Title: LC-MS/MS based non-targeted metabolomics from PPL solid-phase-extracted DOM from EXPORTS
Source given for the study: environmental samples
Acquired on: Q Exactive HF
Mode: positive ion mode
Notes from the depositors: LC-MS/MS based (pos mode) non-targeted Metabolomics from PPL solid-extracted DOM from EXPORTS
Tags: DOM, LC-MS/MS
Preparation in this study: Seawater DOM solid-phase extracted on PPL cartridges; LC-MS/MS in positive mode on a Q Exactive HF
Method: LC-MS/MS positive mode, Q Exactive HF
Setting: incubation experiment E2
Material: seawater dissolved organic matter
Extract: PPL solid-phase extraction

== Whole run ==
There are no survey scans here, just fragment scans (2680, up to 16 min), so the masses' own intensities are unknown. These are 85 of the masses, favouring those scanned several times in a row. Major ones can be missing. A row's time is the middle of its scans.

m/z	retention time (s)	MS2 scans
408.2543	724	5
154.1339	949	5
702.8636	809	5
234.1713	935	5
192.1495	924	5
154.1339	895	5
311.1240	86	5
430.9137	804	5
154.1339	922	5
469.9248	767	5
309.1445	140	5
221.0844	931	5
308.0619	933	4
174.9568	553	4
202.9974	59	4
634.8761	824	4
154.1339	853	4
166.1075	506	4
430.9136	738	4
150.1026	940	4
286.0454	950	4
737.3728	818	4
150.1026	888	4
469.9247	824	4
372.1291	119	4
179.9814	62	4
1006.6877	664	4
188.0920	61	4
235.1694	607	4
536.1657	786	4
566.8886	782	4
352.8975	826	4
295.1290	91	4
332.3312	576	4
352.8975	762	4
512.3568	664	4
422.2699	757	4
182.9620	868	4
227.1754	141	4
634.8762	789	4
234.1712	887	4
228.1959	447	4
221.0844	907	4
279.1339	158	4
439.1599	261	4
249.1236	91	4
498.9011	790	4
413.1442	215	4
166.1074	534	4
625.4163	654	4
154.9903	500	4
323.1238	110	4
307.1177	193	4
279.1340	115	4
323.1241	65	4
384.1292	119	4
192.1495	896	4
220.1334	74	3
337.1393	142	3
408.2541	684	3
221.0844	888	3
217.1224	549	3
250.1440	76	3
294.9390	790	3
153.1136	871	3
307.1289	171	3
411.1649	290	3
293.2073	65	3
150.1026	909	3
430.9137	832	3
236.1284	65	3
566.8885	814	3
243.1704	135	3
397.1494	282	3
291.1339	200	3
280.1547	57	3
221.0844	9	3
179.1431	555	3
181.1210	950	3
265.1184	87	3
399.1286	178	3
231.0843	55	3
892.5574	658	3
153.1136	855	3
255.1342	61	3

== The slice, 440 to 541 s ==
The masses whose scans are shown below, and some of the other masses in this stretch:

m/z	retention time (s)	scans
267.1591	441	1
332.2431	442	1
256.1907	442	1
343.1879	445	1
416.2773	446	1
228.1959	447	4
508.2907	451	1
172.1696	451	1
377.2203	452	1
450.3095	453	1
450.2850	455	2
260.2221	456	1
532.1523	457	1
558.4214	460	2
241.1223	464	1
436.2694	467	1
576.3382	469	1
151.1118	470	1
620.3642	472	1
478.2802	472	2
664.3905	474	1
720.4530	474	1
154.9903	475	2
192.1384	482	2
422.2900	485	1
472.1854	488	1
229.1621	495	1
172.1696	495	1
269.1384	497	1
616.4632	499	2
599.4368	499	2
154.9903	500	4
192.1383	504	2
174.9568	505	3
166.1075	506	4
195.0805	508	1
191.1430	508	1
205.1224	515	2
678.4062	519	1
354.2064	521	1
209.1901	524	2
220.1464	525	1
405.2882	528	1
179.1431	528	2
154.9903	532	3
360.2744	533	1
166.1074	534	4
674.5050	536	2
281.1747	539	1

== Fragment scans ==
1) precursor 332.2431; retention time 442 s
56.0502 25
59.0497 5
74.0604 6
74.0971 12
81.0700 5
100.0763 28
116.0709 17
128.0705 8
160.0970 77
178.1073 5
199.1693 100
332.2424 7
C17H34NO5+; most likely C17H33NO5 as [M+H]+. No structure assigned. (p = 0.82).
Peak formulas, by exact mass:
56.0502: C3H6N+
59.0497: C3H7O+
74.0604: C3H8NO+
74.0971: C4H12N+
81.0700: C6H9+
100.0763: C5H10NO+
116.0709: C5H10NO2+
128.0705: C6H10NO2+
160.0970: C7H14NO3+ (C10H20O2 lost)
178.1073: C7H16NO4+ (C10H18O lost)
199.1693: C12H23O2+ (C5H11NO3 lost)
332.2424: C17H34NO5+ (precursor)

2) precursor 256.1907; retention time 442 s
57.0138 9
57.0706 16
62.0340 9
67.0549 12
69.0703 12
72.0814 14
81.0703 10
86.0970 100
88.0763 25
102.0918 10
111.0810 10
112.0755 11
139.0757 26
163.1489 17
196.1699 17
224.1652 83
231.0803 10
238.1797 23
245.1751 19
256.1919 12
C14H26NO3+; most likely C14H25NO3 as [M+H]+. No structure assigned. (p = 0.86).
Ranked candidates for C14H25NO3 [M+H]+:
O=C(O)CCCCCCCC(=O)N1CCCCC1 (in silico) (0.10)
7-(cyclohexanecarbonylamino)heptanoic acid, O=C(O)CCCCCCNC(=O)C1CCCCC1 (0.04)
other (0.86)
Peak formulas, by exact mass:
57.0706: C4H9+ (C10H17NO3 lost)
67.0549: C5H7+ (C9H19NO3 lost)
69.0703: C5H9+ (C9H17NO3 lost)
72.0814: C4H10N+ (C10H16O3 lost)
81.0703: C6H9+ (C8H17NO3 lost)
86.0970: C5H12N+ (C9H14O3 lost)
88.0763: C4H10NO+ (C10H16O2 lost)
102.0918: C5H12NO+ (C9H14O2 lost)
111.0810: C7H11O+ (C7H15NO2 lost)
112.0755: C6H10NO+ (C8H16O2 lost)
139.0757: C8H11O2+ (C6H15NO lost)
163.1489: C12H19+ (C2H7NO3 lost)
196.1699: C12H22NO+ (C2H4O2 lost)
224.1652: C13H22NO2+ (CH4O lost)
256.1919: C14H26NO3+ (precursor)

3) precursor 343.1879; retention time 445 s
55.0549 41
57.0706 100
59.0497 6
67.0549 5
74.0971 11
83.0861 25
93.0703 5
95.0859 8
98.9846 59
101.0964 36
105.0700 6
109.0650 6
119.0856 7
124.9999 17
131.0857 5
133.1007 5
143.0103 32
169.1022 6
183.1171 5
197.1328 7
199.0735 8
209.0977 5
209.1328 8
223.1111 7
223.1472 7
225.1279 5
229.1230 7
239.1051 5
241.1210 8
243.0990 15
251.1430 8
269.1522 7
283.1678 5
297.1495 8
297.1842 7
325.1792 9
C14H32O7P+; most likely C14H31O7P as [M+H]+. No structure assigned. (p = 0.96). Likely class: Organic phosphoric acids and derivatives.
Ranked candidates for C14H31O7P [M+H]+:
bis(2-butoxyethyl) 2-hydroxyethyl phosphate, CCCCOCCOP(=O)(OCCO)OCCOCCCC (0.24)
CCCCOCCOCCOP(=O)(O)OCCOCCCC (in silico) (0.05)
other (0.71)
Peak formulas, by exact mass:
55.0549: C4H7+
57.0706: C4H9+
59.0497: C3H7O+
67.0549: C5H7+
83.0861: C6H11+
93.0703: C7H9+
95.0859: C7H11+
98.9846: H4O4P+
101.0964: C6H13O+
105.0700: C8H9+
109.0650: C7H9O+
119.0856: C9H11+
124.9999: C2H6O4P+
131.0857: C10H11+
133.1007: C10H13+
143.0103: C2H8O5P+
169.1022: C13H13+
183.1171: C14H15+
199.0735: C6H16O5P+ (C8H16O2 lost)
223.1472: C10H24O3P+ (C4H8O4 lost)
239.1051: C9H20O5P+ (C5H12O2 lost)
241.1210: C9H22O5P+ (C5H10O2 lost)
243.0990: C8H20O6P+ (C6H12O lost)
269.1522: C11H26O5P+ (C3H6O2 lost)
283.1678: C12H28O5P+ (C2H4O2 lost)
297.1842: C13H30O5P+ (CH2O2 lost)
325.1792: C14H30O6P+ (H2O lost)

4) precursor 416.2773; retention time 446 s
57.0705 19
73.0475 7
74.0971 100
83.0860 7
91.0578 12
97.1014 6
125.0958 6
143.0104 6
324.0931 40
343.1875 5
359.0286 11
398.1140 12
The ion is C18H43NO7P+. (p = 0.99). Likely class: Organic phosphoric acids and derivatives.
Peak formulas, by exact mass:
57.0705: C4H9+
83.0860: C6H11+
97.1014: C7H13+
125.0958: C8H13O+
143.0104: C2H8O5P+

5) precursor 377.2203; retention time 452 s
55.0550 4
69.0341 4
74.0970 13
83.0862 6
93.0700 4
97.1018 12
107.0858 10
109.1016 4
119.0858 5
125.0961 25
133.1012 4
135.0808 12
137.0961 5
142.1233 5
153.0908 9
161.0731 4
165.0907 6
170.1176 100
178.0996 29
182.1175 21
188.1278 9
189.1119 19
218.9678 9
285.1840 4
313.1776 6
By mass alone: 170.1176 C9H16NO2+, 142.1233 C8H16NO+, 135.0808 C9H11O+, 125.0961 C8H13O+, 119.0858 C9H11+, 107.0858 C8H11+, 97.1018 C7H13+, 83.0862 C6H11+, 74.0970 C4H12N+. Tentative formulas, best first: C17H34N2O5P+ 0.23.

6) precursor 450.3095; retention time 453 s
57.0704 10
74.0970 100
By mass alone: 74.0970 C4H12N+, 57.0704 C4H9+.

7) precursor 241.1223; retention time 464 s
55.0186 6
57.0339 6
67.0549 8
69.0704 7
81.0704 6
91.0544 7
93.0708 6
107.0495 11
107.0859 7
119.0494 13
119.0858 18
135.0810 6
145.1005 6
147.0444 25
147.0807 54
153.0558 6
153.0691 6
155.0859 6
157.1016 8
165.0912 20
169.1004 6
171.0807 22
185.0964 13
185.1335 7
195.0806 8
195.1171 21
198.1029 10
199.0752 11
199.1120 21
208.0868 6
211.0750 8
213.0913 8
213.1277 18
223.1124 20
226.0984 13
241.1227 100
The ion is C16H17O2+. (p = 0.99).
Peak formulas, by exact mass:
55.0186: C3H3O+ (C13H14O lost)
57.0339: C3H5O+ (C13H12O lost)
67.0549: C5H7+ (C11H10O2 lost)
69.0704: C5H9+ (C11H8O2 lost)
81.0704: C6H9+ (C10H8O2 lost)
91.0544: C7H7+ (C9H10O2 lost)
93.0708: C7H9+ (C9H8O2 lost)
107.0495: C7H7O+ (C9H10O lost)
107.0859: C8H11+ (C8H6O2 lost)
119.0494: C8H7O+ (C8H10O lost)
119.0858: C9H11+ (C7H6O2 lost)
135.0810: C9H11O+ (C7H6O lost)
147.0444: C9H7O2+ (C7H10 lost)
147.0807: C10H11O+ (C6H6O lost)
155.0859: C12H11+ (C4H6O2 lost)
157.1016: C12H13+ (C4H4O2 lost)
165.0912: C10H13O2+ (C6H4 lost)
171.0807: C12H11O+ (C4H6O lost)
185.0964: C13H13O+ (C3H4O lost)
185.1335: C14H17+ (C2O2 lost)
195.0806: C14H11O+ (C2H6O lost)
195.1171: C15H15+ (CH2O2 lost)
199.0752: C13H11O2+ (C3H6 lost)
199.1120: C14H15O+ (C2H2O lost)
211.0750: C14H11O2+ (C2H6 lost)
213.0913: C14H13O2+ (C2H4 lost)
213.1277: C15H17O+ (CO lost)
223.1124: C16H15O+ (H2O lost)
241.1227: C16H17O2+ (precursor)

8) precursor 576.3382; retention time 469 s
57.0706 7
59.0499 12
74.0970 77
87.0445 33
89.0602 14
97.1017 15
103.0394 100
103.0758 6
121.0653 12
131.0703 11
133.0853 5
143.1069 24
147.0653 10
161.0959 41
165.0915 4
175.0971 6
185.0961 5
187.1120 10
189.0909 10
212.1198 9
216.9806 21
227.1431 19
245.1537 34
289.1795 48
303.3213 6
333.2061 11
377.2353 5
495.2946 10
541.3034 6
The ion is C28H50NO11+. (p = 0.95).
Peak formulas, by exact mass:
57.0706: C4H9+
59.0499: C3H7O+
87.0445: C4H7O2+
89.0602: C4H9O2+
97.1017: C7H13+
103.0394: C4H7O3+
103.0758: C5H11O2+
121.0653: C8H9O+
131.0703: C6H11O3+
143.1069: C8H15O2+
147.0653: C6H11O4+
161.0959: C11H13O+
165.0915: C10H13O2+
175.0971: C8H15O4+
185.0961: C13H13O+
187.1120: C13H15O+
189.0909: C12H13O2+
227.1431: C16H19O+
245.1537: C16H21O2+
541.3034: C28H45O10+ (H2O + NH3 lost)

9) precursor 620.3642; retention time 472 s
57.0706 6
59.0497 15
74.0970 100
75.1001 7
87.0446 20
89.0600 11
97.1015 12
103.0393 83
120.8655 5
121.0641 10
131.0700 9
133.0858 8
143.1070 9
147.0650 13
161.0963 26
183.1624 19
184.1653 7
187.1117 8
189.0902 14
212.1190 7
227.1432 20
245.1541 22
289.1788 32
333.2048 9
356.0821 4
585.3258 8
The ion is C30H54NO12+. (p = 0.99). Likely class: Benzene and substituted derivatives.
Peak formulas, by exact mass:
57.0706: C4H9+
59.0497: C3H7O+
87.0446: C4H7O2+
89.0600: C4H9O2+
97.1015: C7H13+
103.0393: C4H7O3+
131.0700: C6H11O3+
133.0858: C6H13O3+
143.1070: C8H15O2+
147.0650: C6H11O4+
161.0963: C11H13O+
187.1117: C13H15O+
227.1432: C16H19O+
245.1541: C16H21O2+

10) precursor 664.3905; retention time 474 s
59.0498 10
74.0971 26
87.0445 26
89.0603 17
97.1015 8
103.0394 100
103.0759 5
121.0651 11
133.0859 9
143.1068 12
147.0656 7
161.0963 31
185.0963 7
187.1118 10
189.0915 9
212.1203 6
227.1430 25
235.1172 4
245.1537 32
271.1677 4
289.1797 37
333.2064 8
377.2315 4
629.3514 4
The ion is C32H58NO13+. (p = 0.99).
Peak formulas, by exact mass:
59.0498: C3H7O+
87.0445: C4H7O2+
89.0603: C4H9O2+
97.1015: C7H13+
103.0394: C4H7O3+
103.0759: C5H11O2+
121.0651: C8H9O+
133.0859: C6H13O3+
143.1068: C8H15O2+
147.0656: C6H11O4+
161.0963: C11H13O+
185.0963: C13H13O+
187.1118: C13H15O+
189.0915: C12H13O2+
227.1430: C16H19O+
245.1537: C16H21O2+
333.2064: C20H29O4+

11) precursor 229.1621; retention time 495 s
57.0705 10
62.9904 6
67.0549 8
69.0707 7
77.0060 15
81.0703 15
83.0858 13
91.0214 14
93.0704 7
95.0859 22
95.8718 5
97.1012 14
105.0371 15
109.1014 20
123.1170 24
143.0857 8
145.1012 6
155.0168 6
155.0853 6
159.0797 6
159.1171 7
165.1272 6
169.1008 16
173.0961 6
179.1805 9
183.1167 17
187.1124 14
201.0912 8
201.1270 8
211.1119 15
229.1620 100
Best ion formula, uncertain: C13H25OS+. (p = 0.56).
Peak formulas, by exact mass:
57.0705: C4H9+ (C9H16OS lost)
62.9904: CH3OS+ (C12H22 lost)
67.0549: C5H7+ (C8H18OS lost)
69.0707: C5H9+ (C8H16OS lost)
77.0060: C2H5OS+ (C11H20 lost)
81.0703: C6H9+ (C7H16OS lost)
83.0858: C6H11+ (C7H14OS lost)
91.0214: C3H7OS+ (C10H18 lost)
93.0704: C7H9+
95.0859: C7H11+ (C6H14OS lost)
97.1012: C7H13+ (C6H12OS lost)
105.0371: C4H9OS+ (C9H16 lost)
109.1014: C8H13+ (C5H12OS lost)
123.1170: C9H15+ (C4H10OS lost)
165.1272: C11H17O+
179.1805: C13H23+ (H2OS lost)
229.1620: C13H25OS+ (precursor)

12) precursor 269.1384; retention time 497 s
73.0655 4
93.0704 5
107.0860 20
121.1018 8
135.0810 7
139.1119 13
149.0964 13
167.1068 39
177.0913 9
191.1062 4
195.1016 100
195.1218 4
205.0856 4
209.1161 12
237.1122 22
C14H21O5+; most likely C14H20O5 as [M+H]+. No structure assigned. (p = 0.97).
Peak formulas, by exact mass:
73.0655: C4H9O+ (C10H12O4 lost)
93.0704: C7H9+ (C7H12O5 lost)
107.0860: C8H11+ (C6H10O5 lost)
121.1018: C9H13+ (C5H8O5 lost)
135.0810: C9H11O+ (C5H10O4 lost)
139.1119: C9H15O+ (C5H6O4 lost)
149.0964: C10H13O+ (C4H8O4 lost)
167.1068: C10H15O2+ (C4H6O3 lost)
177.0913: C11H13O2+ (C3H8O3 lost)
195.1016: C11H15O3+ (C3H6O2 lost)
205.0856: C12H13O3+
237.1122: C13H17O4+ (CH4O lost)

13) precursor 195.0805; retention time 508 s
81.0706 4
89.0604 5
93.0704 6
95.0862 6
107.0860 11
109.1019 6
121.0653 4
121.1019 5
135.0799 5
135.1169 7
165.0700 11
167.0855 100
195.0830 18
The ion is C14H11O+. (p = 1.00).
Peak formulas, by exact mass:
165.0700: C13H9+ (CH2O lost)
167.0855: C13H11+ (CO lost)
195.0830: C14H11O+ (precursor)

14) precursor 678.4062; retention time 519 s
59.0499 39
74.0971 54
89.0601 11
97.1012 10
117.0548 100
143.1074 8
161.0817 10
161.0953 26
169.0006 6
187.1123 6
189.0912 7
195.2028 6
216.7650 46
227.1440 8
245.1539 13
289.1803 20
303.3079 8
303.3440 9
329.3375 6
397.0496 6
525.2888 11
The ion is C33H60NO13+. (p = 0.99). Likely class: Benzene and substituted derivatives.
Peak formulas, by exact mass:
59.0499: C3H7O+
89.0601: C4H9O2+
97.1012: C7H13+
117.0548: C5H9O3+
143.1074: C8H15O2+
161.0817: C7H13O4+
187.1123: C13H15O+
189.0912: C12H13O2+
227.1440: C16H19O+
245.1539: C16H21O2+
289.1803: C18H25O3+

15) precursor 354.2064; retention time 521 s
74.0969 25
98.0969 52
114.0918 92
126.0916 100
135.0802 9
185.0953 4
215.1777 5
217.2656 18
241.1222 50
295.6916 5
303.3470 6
The ion is C22H28NO3+. (p = 0.94).
Peak formulas, by exact mass:
74.0969: C4H12N+
98.0969: C6H12N+
114.0918: C6H12NO+
126.0916: C7H12NO+
135.0802: C9H11O+
241.1222: C16H17O2+ (C6H11NO lost)

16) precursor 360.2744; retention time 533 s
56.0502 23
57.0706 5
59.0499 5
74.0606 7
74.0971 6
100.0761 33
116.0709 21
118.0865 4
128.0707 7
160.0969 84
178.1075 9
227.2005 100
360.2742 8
C19H38NO5+; most likely C19H37NO5 as [M+H]+. No structure assigned. (p = 0.96).
Peak formulas, by exact mass:
56.0502: C3H6N+
57.0706: C4H9+
59.0499: C3H7O+
74.0606: C3H8NO+
74.0971: C4H12N+
100.0761: C5H10NO+
116.0709: C5H10NO2+
118.0865: C5H12NO2+
128.0707: C6H10NO2+
160.0969: C7H14NO3+
178.1075: C7H16NO4+ (C12H22O lost)
227.2005: C14H27O2+ (C5H11NO3 lost)
360.2742: C19H38NO5+ (precursor)

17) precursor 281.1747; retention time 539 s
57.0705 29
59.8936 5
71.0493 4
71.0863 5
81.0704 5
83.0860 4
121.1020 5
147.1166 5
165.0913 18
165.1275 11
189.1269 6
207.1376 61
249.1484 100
The ion is C16H25O4+. (p = 1.00).
Peak formulas, by exact mass:
57.0705: C4H9+
71.0493: C4H7O+
71.0863: C5H11+
81.0704: C6H9+
83.0860: C6H11+ (C10H14O4 lost)
121.1020: C9H13+ (C7H12O4 lost)
147.1166: C11H15+ (C5H10O4 lost)
165.0913: C10H13O2+ (C6H12O2 lost)
165.1275: C11H17O+ (C5H8O3 lost)
207.1376: C13H19O2+ (C3H6O2 lost)
249.1484: C15H21O3+ (CH4O lost)

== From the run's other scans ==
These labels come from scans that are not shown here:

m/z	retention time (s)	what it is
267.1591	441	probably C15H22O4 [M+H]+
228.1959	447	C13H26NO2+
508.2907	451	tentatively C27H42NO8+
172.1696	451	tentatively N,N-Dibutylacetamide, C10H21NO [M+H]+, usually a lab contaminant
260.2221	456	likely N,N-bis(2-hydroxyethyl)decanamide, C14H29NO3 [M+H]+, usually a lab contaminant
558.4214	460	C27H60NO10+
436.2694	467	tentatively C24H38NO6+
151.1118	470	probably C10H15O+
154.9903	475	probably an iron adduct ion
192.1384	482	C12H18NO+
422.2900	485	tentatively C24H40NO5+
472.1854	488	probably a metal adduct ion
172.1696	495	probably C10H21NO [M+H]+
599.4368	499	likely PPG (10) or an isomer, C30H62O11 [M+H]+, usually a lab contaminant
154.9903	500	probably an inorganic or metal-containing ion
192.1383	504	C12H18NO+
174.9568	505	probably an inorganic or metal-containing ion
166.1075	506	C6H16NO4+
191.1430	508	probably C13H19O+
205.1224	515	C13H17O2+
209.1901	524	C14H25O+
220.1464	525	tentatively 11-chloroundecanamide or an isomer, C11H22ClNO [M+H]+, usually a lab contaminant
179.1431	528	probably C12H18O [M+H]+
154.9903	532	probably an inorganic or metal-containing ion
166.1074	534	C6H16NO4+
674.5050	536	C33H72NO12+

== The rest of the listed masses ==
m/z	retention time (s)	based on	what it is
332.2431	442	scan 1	probably C17H33NO5 [M+H]+
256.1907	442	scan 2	probably C14H25NO3 [M+H]+
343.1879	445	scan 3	probably C14H31O7P [M+H]+
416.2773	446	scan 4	C18H43NO7P+
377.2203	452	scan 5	unknown
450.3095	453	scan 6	unknown
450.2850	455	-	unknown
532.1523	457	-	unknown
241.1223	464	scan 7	C16H17O2+
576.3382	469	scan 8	C28H50NO11+, in a PEG-type series, so probably a contaminant
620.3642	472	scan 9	C30H54NO12+, in a PEG-type series, so probably a contaminant
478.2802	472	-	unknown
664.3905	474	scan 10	C32H58NO13+, in a PEG-type series, so probably a contaminant
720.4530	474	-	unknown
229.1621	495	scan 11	tentatively C13H25OS+
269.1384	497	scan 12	probably C14H20O5 [M+H]+
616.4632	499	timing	probably [M+NH4]+ of the molecule that gives 599.4368 (likely PPG (10) or an isomer), usually a lab contaminant
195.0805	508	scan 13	C14H11O+
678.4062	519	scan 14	C33H60NO13+
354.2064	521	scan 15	C22H28NO3+
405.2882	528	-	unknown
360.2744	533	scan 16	probably C19H37NO5 [M+H]+
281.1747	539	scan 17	C16H25O4+

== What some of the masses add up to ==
- At 499 s, 2 masses probably come from one molecule, likely PPG (10) or an isomer (C30H62O11), usually a lab contaminant: 599.4368 [M+H]+ and 616.4632 [M+NH4]+.